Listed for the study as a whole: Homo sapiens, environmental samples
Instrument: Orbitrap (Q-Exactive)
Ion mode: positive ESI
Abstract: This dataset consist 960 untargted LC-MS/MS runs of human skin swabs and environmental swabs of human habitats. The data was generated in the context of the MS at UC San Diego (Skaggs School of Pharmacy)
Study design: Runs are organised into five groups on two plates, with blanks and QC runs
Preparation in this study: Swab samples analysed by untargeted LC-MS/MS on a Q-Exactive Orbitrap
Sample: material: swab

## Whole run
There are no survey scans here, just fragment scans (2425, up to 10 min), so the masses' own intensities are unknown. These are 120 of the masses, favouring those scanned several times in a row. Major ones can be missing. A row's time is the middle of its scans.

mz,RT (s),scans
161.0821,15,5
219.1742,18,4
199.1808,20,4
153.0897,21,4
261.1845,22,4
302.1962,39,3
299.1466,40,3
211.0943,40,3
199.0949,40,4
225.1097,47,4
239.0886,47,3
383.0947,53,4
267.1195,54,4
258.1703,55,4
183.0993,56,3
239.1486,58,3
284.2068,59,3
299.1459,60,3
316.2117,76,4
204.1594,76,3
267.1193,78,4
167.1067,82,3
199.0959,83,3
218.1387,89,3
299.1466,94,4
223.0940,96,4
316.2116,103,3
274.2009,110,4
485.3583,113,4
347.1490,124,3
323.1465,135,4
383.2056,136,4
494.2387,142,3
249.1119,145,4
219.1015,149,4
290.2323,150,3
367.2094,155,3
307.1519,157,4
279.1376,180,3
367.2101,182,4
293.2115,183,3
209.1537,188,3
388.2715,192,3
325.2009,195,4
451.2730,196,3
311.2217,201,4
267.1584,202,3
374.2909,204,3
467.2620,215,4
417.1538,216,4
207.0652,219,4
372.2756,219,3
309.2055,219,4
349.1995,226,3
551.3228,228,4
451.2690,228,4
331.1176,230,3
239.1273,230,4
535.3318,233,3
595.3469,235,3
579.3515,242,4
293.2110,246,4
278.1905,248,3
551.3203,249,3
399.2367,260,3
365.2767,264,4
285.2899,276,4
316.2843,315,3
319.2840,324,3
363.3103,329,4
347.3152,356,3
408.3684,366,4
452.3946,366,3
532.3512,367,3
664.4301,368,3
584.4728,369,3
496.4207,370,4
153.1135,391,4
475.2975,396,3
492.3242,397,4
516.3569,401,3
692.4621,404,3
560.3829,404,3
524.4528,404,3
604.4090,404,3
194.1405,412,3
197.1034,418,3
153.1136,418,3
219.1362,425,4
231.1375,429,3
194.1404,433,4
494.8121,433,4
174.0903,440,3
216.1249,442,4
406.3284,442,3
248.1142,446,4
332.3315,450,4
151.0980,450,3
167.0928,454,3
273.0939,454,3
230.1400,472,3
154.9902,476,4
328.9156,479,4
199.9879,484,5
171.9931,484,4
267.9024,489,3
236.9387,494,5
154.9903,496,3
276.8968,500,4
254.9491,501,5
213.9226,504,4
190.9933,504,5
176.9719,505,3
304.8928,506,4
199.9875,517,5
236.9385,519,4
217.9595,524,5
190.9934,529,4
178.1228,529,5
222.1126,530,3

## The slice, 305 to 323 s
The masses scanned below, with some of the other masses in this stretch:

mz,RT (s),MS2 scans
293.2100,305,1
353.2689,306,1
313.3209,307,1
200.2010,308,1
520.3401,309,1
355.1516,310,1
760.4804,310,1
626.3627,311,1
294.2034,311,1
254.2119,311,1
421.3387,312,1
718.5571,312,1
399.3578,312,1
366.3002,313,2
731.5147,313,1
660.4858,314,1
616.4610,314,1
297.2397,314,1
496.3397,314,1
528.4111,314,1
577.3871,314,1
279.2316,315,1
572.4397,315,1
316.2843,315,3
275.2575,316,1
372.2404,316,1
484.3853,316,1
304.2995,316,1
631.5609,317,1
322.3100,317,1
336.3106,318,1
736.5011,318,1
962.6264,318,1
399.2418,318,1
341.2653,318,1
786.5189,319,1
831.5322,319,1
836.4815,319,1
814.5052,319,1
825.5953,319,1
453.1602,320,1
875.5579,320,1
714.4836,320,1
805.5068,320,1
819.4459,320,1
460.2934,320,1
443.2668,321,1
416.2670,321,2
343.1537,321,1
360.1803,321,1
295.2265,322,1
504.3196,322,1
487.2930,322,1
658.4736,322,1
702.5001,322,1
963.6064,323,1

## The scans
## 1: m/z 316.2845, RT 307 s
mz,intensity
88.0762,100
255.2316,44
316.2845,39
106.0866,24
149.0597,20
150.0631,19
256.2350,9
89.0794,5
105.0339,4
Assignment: Tentatively N,N-bis(2-hydroxyethyl)tetradecanamide, CCCCCCCCCCCCCC(=O)N(CCO)CCO or a related isomer (C18H37NO3, [M+H]+). Class: Fatty Acyls.
Annotated peaks:
316.2845 = C18H38NO3+ (precursor)
255.2316 = C16H31O2+ (loss of C2H7NO)
106.0866 = C4H12NO2+
88.0762 = C4H10NO+

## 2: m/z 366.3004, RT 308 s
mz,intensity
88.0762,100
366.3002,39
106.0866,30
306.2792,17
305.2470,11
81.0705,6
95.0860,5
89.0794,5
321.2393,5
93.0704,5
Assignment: Tentatively the lipid FA 18:3 amide of diethanolamine (C22H39NO3, [M+H]+).
Annotated peaks:
366.3002 = C22H40NO3+ (precursor)
306.2792 = C20H36NO+ (loss of C2H4O2)
305.2470 = C20H33O2+ (loss of C2H7NO)
106.0866 = C4H12NO2+
95.0860 = C7H11+
93.0704 = C7H9+
88.0762 = C4H10NO+
81.0705 = C6H9+

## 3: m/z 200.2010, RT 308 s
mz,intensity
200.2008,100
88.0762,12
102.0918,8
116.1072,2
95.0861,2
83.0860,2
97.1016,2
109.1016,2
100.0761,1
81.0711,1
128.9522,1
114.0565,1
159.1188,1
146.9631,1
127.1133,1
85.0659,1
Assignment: [M+H]+ of C12H25NO; probably Dodecanamide, CCCCCCCCCCCC(N)=O or a near isomer.
Annotated peaks:
200.2008 = C12H26NO+ (precursor)
116.1072 = C6H14NO+ (loss of C6H12)
109.1016 = C8H13+
102.0918 = C5H12NO+ (loss of C7H14)
100.0761 = C5H10NO+ (loss of C7H16)
97.1016 = C7H13+ (loss of C5H13NO)
95.0861 = C7H11+
88.0762 = C4H10NO+ (loss of C8H16)
83.0860 = C6H11+ (loss of C6H15NO)

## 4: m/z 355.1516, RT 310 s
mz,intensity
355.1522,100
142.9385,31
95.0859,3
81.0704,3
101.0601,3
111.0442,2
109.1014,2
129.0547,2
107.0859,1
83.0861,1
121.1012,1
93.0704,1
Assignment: Fragments with one fitting formula: 129.0547 C6H9O3+, 111.0442 C6H7O2+, 109.1014 C8H13+, 101.0601 C5H9O2+, 95.0859 C7H11+, 81.0704 C6H9+. No confident formula. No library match.

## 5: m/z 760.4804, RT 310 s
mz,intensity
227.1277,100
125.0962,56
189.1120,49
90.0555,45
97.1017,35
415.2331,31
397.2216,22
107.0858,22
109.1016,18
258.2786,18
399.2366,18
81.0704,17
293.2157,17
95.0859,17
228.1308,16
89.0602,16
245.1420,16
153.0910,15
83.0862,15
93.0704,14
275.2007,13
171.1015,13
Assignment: Tentative composition C39H70NO13+. This scan alone may not settle the call.
Annotated peaks:
415.2331 = C21H35O8+
399.2366 = C21H35O7+
397.2216 = C21H33O7+
275.2007 = C18H27O2+
258.2786 = C16H36NO+
245.1420 = C15H19NO2+•
227.1277 = C12H19O4+
189.1120 = C9H17O4+
171.1015 = C9H15O3+
153.0910 = C9H13O2+
125.0962 = C8H13O+
109.1016 = C8H13+
107.0858 = C8H11+
97.1017 = C7H13+
95.0859 = C7H11+
93.0704 = C7H9+
89.0602 = C4H9O2+
83.0862 = C6H11+
81.0704 = C6H9+

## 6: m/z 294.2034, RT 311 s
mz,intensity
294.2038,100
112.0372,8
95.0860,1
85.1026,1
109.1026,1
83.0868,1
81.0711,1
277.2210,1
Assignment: Tentatively N-Dodecanoyl-N-methylglycine, CCCCCCCCCCCC(=O)N(C)CC(=O)O or a related isomer (C15H29NO3, [M+Na]+). Another ion of the same compound would help confirm this.
Annotated peaks:
294.2038 = C15H29NNaO3+ (precursor)
112.0372 = C3H7NNaO2+ (loss of C12H22O)
95.0860 = C7H11+ (loss of C8H18NNaO3)

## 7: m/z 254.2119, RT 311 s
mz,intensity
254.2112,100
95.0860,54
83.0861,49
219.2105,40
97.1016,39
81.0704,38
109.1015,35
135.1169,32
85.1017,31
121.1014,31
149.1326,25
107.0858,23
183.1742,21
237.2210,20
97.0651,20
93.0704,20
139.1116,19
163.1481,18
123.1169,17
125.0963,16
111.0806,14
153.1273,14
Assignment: Tentative composition C15H28NO2+.
Annotated peaks:
254.2112 = C15H28NO2+ (precursor)
183.1742 = C12H23O+ (loss of C3H5NO)
163.1481 = C12H19+ (loss of C3H9NO2)
153.1273 = C10H17O+ (loss of C5H11NO)
149.1326 = C11H17+ (loss of C4H11NO2)
139.1116 = C9H15O+ (loss of C6H13NO)
135.1169 = C10H15+ (loss of C5H13NO2)
125.0963 = C8H13O+ (loss of C7H15NO)
123.1169 = C9H15+ (loss of C6H13NO2)
121.1014 = C9H13+ (loss of C6H15NO2)
111.0806 = C7H11O+ (loss of C8H17NO)
109.1015 = C8H13+ (loss of C7H15NO2)
107.0858 = C8H11+ (loss of C7H17NO2)
97.1016 = C7H13+ (loss of C8H15NO2)
97.0651 = C6H9O+ (loss of C9H19NO)
95.0860 = C7H11+ (loss of C8H17NO2)
93.0704 = C7H9+ (loss of C8H19NO2)
85.1017 = C6H13+ (loss of C9H15NO2)
83.0861 = C6H11+ (loss of C9H17NO2)
81.0704 = C6H9+ (loss of C9H19NO2)

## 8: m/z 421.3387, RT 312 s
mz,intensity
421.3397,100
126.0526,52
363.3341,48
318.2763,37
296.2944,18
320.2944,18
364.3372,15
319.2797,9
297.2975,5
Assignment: [M+Na]+ of C23H46N2O3; probably pendecamaine, CCCCCCCCCCCCCCCC(=O)NCCC[N+](C)(C)CC(=O)[O-] or a near isomer.
Annotated peaks:
421.3397 = C23H46N2NaO3+ (precursor)
363.3341 = C21H44N2NaO+ (loss of C2H2O2)
320.2944 = C21H38NO+
318.2763 = C19H37NNaO+ (loss of C4H9NO2)
296.2944 = C19H38NO+ (loss of C4H8NNaO2)
126.0526 = C4H9NNaO2+

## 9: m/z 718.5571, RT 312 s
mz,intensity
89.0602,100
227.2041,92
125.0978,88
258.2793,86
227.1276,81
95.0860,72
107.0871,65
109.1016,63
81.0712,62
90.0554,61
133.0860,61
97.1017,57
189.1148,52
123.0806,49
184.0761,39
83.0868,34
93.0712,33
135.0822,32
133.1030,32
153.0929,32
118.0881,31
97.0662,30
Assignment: Fragments with one fitting formula: 133.0860 C6H13O3+, 123.0806 C8H11O+, 109.1016 C8H13+, 97.1017 C7H13+, 95.0860 C7H11+, 90.0554 C3H8NO2+, 89.0602 C4H9O2+. Commonly read as 133.0860 (polyethylene glycol unit), 89.0602 (polyethylene glycol unit), though other structures fit. No confident formula. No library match.

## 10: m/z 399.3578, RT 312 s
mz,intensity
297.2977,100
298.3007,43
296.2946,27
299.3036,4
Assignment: Appears at about the same time as scan 8, and the two masses fit one molecule, C23H46N2O3, as [M+Na]+ there and [M+H]+ here. The ion is then C23H47N2O3+.

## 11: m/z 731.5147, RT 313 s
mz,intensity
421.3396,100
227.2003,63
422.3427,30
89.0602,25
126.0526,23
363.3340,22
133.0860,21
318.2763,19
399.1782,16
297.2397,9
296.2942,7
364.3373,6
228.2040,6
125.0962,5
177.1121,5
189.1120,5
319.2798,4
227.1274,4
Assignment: The ion is C36H75O14+. This scan alone may not settle the call.

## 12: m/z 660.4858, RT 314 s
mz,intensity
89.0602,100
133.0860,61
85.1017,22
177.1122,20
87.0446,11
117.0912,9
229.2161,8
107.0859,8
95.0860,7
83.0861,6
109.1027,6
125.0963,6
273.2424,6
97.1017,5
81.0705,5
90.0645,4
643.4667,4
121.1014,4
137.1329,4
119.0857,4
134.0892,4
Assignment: Tentatively CCCCCCCCCCOCCOCCOCCOCCOCCOCCOCCOCCOCCOCCOCCO or a related isomer (C32H66O12, [M+NH4]+).
Chance of each structure for C32H66O12 [M+NH4]+:
CCCCCCCCCCOCCOCCOCCOCCOCCOCCOCCOCCOCCOCCOCCO 0.37
none of these 0.63
Annotated peaks:
273.2424 = C16H33O3+
229.2161 = C14H29O2+
177.1122 = C8H17O4+
137.1329 = C10H17+
133.0860 = C6H13O3+
125.0963 = C8H13O+
121.1014 = C9H13+
119.0857 = C9H11+
117.0912 = C6H13O2+
107.0859 = C8H11+
97.1017 = C7H13+
95.0860 = C7H11+
89.0602 = C4H9O2+
87.0446 = C4H7O2+
85.1017 = C6H13+
83.0861 = C6H11+
81.0705 = C6H9+

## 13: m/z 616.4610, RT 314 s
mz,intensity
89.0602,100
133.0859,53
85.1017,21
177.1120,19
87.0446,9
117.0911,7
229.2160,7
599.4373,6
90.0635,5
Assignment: Tentatively CCCCCCCCCCOCCOCCOCCOCCOCCOCCOCCOCCOCCOCCO or a related isomer (C30H62O11, [M+NH4]+). Class: Organooxygen compounds.
Chance of each structure for C30H62O11 [M+NH4]+:
CCCCCCCCCCOCCOCCOCCOCCOCCOCCOCCOCCOCCOCCO 0.35
none of these 0.65
Annotated peaks:
599.4373 = C30H63O11+ (loss of NH3)
229.2160 = C14H29O2+
177.1120 = C8H17O4+
133.0859 = C6H13O3+
117.0911 = C6H13O2+
89.0602 = C4H9O2+
87.0446 = C4H7O2+
85.1017 = C6H13+

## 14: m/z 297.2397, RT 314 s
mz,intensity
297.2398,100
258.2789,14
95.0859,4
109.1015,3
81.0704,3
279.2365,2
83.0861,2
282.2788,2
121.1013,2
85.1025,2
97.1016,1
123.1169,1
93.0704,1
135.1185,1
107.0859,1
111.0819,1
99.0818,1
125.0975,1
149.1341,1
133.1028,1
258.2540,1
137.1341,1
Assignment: The ion is C16H34NaO3+. Another ion of the same compound would help confirm this.

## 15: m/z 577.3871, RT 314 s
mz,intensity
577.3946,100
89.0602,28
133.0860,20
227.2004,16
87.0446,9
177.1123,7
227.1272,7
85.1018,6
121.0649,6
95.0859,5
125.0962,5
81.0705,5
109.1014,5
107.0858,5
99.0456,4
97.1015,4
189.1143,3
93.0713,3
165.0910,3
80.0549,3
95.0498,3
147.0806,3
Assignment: Fragments with one fitting formula: 133.0860 C6H13O3+, 125.0962 C8H13O+, 121.0649 C8H9O+, 109.1014 C8H13+, 107.0858 C8H11+, 97.1015 C7H13+, 95.0859 C7H11+, 95.0498 C6H7O+, 89.0602 C4H9O2+, 87.0446 C4H7O2+, 85.1018 C6H13+, 81.0705 C6H9+. Commonly read as 133.0860 (polyethylene glycol unit), 89.0602 (polyethylene glycol unit), though other structures fit. No confident formula. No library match.

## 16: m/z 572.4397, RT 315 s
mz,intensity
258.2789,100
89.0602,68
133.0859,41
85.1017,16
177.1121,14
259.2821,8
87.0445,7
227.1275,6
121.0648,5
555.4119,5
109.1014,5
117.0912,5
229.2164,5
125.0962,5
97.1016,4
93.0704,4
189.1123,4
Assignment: Fragments with one fitting formula: 133.0859 C6H13O3+, 89.0602 C4H9O2+, 87.0445 C4H7O2+, 85.1017 C6H13+. Commonly read as 133.0859 (polyethylene glycol unit), 89.0602 (polyethylene glycol unit), though other structures fit. No confident formula. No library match.

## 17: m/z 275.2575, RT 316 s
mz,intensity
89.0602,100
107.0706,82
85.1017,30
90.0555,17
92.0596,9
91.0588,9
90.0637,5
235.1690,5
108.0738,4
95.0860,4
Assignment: [M+H]+ of C16H34O3; probably 2-(2-dodecoxyethoxy)ethanol, CCCCCCCCCCCCOCCOCCO or a near isomer. Class: Organooxygen compounds.
Annotated peaks:
107.0706 = C4H11O3+ (loss of C12H24)
95.0860 = C7H11+
85.1017 = C6H13+ (loss of C10H22O3)

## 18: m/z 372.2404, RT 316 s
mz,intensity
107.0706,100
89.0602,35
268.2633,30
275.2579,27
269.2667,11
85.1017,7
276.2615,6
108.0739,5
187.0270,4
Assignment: [M+NH4]+ of C16H34O6S; probably 2-(2-dodecoxyethoxy)ethyl hydrogen sulfate, CCCCCCCCCCCCOCCOCCOS(=O)(=O)O or a near isomer. Class: Organic sulfuric acids and derivatives.
Annotated peaks:
275.2579 = C16H35O3+ (loss of H3NO3S)
187.0270 = C4H11O6S+ (loss of C12H27N)
107.0706 = C4H11O3+
89.0602 = C4H9O2+
85.1017 = C6H13+

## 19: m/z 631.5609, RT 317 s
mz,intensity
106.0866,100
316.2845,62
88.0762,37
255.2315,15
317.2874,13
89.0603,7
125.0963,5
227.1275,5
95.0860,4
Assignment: Comes out with scan 1, and together they fit one molecule, C18H37NO3, as [M+H]+ there and [2M+H]+ here. So this ion is probably C36H75N2O6+.
Annotated peaks:
316.2845 = C18H38NO3+
255.2315 = C16H31O2+
227.1275 = C12H19O4+
125.0963 = C8H13O+
106.0866 = C4H12NO2+
95.0860 = C7H11+
88.0762 = C4H10NO+

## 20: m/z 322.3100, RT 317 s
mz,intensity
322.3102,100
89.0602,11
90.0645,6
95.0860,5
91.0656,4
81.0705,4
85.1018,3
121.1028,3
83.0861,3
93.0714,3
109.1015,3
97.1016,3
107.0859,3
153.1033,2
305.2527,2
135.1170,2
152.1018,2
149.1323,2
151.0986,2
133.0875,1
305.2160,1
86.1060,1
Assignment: The ion is C21H40NO+. Another ion of the same compound would help confirm this.

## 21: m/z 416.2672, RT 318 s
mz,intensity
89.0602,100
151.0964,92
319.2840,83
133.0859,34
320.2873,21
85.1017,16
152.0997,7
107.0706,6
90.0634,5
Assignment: [M+NH4]+ of C18H38O7S; probably 2-[2-(2-dodecoxyethoxy)ethoxy]ethyl hydrogen sulfate, CCCCCCCCCCCCOCCOCCOCCOS(=O)(=O)O or a near isomer. Class: Organic sulfuric acids and derivatives.
Annotated peaks:
319.2840 = C18H39O4+ (loss of H3NO3S)
151.0964 = C6H15O4+
133.0859 = C6H13O3+
107.0706 = C4H11O3+
89.0602 = C4H9O2+
85.1017 = C6H13+

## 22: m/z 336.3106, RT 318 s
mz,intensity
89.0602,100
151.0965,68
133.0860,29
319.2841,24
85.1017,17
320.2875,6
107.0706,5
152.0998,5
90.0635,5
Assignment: [M+NH4]+ of C18H38O4; probably Triethylene Glycol Monododecyl Ether, CCCCCCCCCCCCOCCOCCOCCO or a near isomer. Class: Organooxygen compounds.
Annotated peaks:
319.2841 = C18H39O4+ (loss of NH3)
151.0965 = C6H15O4+ (loss of C12H27N)
107.0706 = C4H11O3+
85.1017 = C6H13+

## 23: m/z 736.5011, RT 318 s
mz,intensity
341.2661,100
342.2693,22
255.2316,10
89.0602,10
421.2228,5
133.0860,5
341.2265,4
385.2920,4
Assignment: Fragments with one fitting formula: 133.0860 C6H13O3+, 89.0602 C4H9O2+. No confident formula. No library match.

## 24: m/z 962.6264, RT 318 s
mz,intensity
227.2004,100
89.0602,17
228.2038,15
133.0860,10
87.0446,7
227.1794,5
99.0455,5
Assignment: Tentative composition C44H93NNaO19+. Another ion of the same compound would help confirm this.
Annotated peaks:
227.2004 = C14H27O2+
227.1794 = C17H23+
133.0860 = C6H13O3+
89.0602 = C4H9O2+
87.0446 = C4H7O2+

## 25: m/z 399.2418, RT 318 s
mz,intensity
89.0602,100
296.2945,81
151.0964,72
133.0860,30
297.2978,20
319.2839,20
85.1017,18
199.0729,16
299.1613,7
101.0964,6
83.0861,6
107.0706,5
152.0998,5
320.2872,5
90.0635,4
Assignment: Comes out with scan 21, and together they fit one molecule, C18H38O7S, as [M+NH4]+ there and [M+H]+ here. Tentatively 2-[2-(2-dodecoxyethoxy)ethoxy]ethyl hydrogen sulfate, CCCCCCCCCCCCOCCOCCOCCOS(=O)(=O)O or a related isomer (C18H38O7S, [M+H]+). Class: Organic sulfuric acids and derivatives.
Annotated peaks:
319.2839 = C18H39O4+ (loss of SO3)
151.0964 = C6H15O4+
133.0860 = C6H13O3+
107.0706 = C4H11O3+
101.0964 = C6H13O+
89.0602 = C4H9O2+
85.1017 = C6H13+
83.0861 = C6H11+

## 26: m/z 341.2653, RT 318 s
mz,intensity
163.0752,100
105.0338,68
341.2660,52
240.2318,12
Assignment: Comes out with scan 22, and together they fit one molecule, C18H38O4, as [M+NH4]+ there and [M+Na]+ here. The ion is then C18H38NaO4+.

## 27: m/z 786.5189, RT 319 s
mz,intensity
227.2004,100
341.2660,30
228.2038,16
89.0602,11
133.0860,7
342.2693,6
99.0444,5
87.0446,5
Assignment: Ion C38H76NO15+, likely [M+NH4]+ of C38H72O15; structure open. This scan alone may not settle the call.
Annotated peaks:
227.2004 = C14H27O2+
133.0860 = C6H13O3+
99.0444 = C5H7O2+
89.0602 = C4H9O2+
87.0446 = C4H7O2+

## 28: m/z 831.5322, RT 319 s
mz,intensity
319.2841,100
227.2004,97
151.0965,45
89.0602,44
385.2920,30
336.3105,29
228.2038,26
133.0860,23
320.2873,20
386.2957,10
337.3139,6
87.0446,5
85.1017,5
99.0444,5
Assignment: Fragments with one fitting formula: 151.0965 C6H15O4+, 133.0860 C6H13O3+, 89.0602 C4H9O2+, 87.0446 C4H7O2+. Commonly read as 133.0860 (polyethylene glycol unit), 89.0602 (polyethylene glycol unit), though other structures fit. No confident formula. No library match.

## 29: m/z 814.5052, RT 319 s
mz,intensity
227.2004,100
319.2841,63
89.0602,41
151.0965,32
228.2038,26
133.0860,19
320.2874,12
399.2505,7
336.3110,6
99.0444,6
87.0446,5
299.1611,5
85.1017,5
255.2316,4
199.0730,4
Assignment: Fragments with one fitting formula: 151.0965 C6H15O4+, 133.0860 C6H13O3+, 99.0444 C5H7O2+, 89.0602 C4H9O2+, 87.0446 C4H7O2+. Commonly read as 133.0860 (polyethylene glycol unit), 89.0602 (polyethylene glycol unit), though other structures fit. No confident formula. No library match.

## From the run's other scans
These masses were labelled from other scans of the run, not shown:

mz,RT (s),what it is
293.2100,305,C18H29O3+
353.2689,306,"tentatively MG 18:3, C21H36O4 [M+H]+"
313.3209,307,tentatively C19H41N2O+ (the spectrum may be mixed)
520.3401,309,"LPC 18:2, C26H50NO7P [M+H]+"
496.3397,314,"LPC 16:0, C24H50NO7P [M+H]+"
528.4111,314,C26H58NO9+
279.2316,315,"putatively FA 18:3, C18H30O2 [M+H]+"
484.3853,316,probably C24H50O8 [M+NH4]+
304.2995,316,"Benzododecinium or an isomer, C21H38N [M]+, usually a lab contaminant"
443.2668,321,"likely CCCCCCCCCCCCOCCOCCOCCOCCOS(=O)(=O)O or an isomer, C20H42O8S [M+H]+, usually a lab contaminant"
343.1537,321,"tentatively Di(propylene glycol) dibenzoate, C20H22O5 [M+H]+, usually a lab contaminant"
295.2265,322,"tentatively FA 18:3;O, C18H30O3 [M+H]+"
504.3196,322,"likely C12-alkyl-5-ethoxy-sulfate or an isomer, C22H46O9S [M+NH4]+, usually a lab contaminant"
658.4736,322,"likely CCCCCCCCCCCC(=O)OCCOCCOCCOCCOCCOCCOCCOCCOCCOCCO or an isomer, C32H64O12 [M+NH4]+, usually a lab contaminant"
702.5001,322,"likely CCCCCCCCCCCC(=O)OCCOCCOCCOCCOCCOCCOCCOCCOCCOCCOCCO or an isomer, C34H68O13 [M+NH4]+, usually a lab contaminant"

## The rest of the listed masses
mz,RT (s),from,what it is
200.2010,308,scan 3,"likely Dodecanamide or an isomer, C12H25NO [M+H]+, usually a lab contaminant"
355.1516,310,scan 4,unknown
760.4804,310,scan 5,tentatively C39H70NO13+
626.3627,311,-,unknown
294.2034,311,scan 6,"tentatively N-Dodecanoyl-N-methylglycine or an isomer, C15H29NO3 [M+Na]+, usually a lab contaminant"
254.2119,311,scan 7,tentatively C15H28NO2+
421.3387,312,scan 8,"likely pendecamaine or an isomer, C23H46N2O3 [M+Na]+, usually a lab contaminant"
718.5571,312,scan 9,unknown
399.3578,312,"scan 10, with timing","probably [M+H]+ of the molecule that gives 421.3387 (likely pendecamaine or an isomer), usually a lab contaminant"
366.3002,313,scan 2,"tentatively FA 18:3 amide of diethanolamine, C22H39NO3 [M+H]+"
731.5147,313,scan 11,probably C36H75O14+
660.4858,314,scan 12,"tentatively CCCCCCCCCCOCCOCCOCCOCCOCCOCCOCCOCCOCCOCCOCCO or an isomer, C32H66O12 [M+NH4]+, usually a lab contaminant"
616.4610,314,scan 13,"tentatively CCCCCCCCCCOCCOCCOCCOCCOCCOCCOCCOCCOCCOCCO or an isomer, C30H62O11 [M+NH4]+, usually a lab contaminant"
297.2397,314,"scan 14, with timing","probably [M+Na]+ of the molecule that gives 275.2575 (likely 2-(2-dodecoxyethoxy)ethanol or an isomer), usually a lab contaminant"
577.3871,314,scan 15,unknown
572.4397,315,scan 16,unknown
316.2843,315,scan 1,"tentatively N,N-bis(2-hydroxyethyl)tetradecanamide or an isomer, C18H37NO3 [M+H]+, usually a lab contaminant"
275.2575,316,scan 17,"likely 2-(2-dodecoxyethoxy)ethanol or an isomer, C16H34O3 [M+H]+, usually a lab contaminant"
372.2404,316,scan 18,"likely 2-(2-dodecoxyethoxy)ethyl hydrogen sulfate or an isomer, C16H34O6S [M+NH4]+, usually a lab contaminant"
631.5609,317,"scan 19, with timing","probably [2M+H]+ of the molecule that gives 316.2843 (tentatively N,N-bis(2-hydroxyethyl)tetradecanamide or an isomer), usually a lab contaminant"
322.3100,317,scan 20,probably C21H40NO+
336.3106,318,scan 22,"likely Triethylene Glycol Monododecyl Ether or an isomer, C18H38O4 [M+NH4]+, usually a lab contaminant"
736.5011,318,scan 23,unknown
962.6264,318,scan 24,tentatively C44H93NNaO19+
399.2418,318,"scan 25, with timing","probably [M+H]+ of the molecule that gives 416.2670 (C18H38O7S), usually a lab contaminant"
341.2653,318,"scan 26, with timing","probably [M+Na]+ of the molecule that gives 336.3106 (likely Triethylene Glycol Monododecyl Ether or an isomer), usually a lab contaminant"
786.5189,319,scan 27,probably C38H72O15 [M+NH4]+
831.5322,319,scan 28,unknown
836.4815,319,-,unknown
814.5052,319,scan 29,unknown
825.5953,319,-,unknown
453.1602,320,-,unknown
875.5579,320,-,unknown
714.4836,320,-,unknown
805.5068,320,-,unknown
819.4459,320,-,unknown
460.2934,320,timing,"probably [M+NH4]+ of the molecule that gives 443.2668 (likely CCCCCCCCCCCCOCCOCCOCCOCCOS(=O)(=O)O or an isomer), usually a lab contaminant"
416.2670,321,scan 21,"likely 2-[2-(2-dodecoxyethoxy)ethoxy]ethyl hydrogen sulfate or an isomer, C18H38O7S [M+NH4]+, usually a lab contaminant"
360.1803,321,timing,"probably [M+NH4]+ of the molecule that gives 343.1537 (tentatively Di(propylene glycol) dibenzoate), usually a lab contaminant"
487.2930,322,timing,"probably [M+H]+ of the molecule that gives 504.3196 (likely C12-alkyl-5-ethoxy-sulfate or an isomer), usually a lab contaminant"
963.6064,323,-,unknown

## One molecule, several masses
- At 312 s, 2 masses probably come from one molecule, likely pendecamaine or an isomer (C23H46N2O3), usually a lab contaminant: 421.3387 [M+Na]+ and 399.3578 [M+H]+.
- At 315 s, 2 masses probably come from one molecule, tentatively N,N-bis(2-hydroxyethyl)tetradecanamide or an isomer (C18H37NO3), usually a lab contaminant: 316.2843 [M+H]+ and 631.5609 [2M+H]+.
- At 316 s, 2 masses probably come from one molecule, likely 2-(2-dodecoxyethoxy)ethanol or an isomer (C16H34O3), usually a lab contaminant: 275.2575 [M+H]+ and 297.2397 [M+Na]+.
- At 318 s, 2 masses probably come from one molecule, likely Triethylene Glycol Monododecyl Ether or an isomer (C18H38O4), usually a lab contaminant: 336.3106 [M+NH4]+ and 341.2653 [M+Na]+.
- At 321 s, 2 masses probably come from one molecule, likely CCCCCCCCCCCCOCCOCCOCCOCCOS(=O)(=O)O or an isomer (C20H42O8S), usually a lab contaminant: 443.2668 [M+H]+ and 460.2934 [M+NH4]+.
- At 321 s, 2 masses probably come from one molecule, likely 2-[2-(2-dodecoxyethoxy)ethoxy]ethyl hydrogen sulfate or an isomer (C18H38O7S), usually a lab contaminant: 416.2670 [M+NH4]+ and 399.2418 [M+H]+.
- At 321 s, 2 masses probably come from one molecule, tentatively Di(propylene glycol) dibenzoate (C20H22O5), usually a lab contaminant: 343.1537 [M+H]+ and 360.1803 [M+NH4]+.
- At 322 s, 2 masses probably come from one molecule, likely C12-alkyl-5-ethoxy-sulfate or an isomer (C22H46O9S), usually a lab contaminant: 504.3196 [M+NH4]+ and 487.2930 [M+H]+.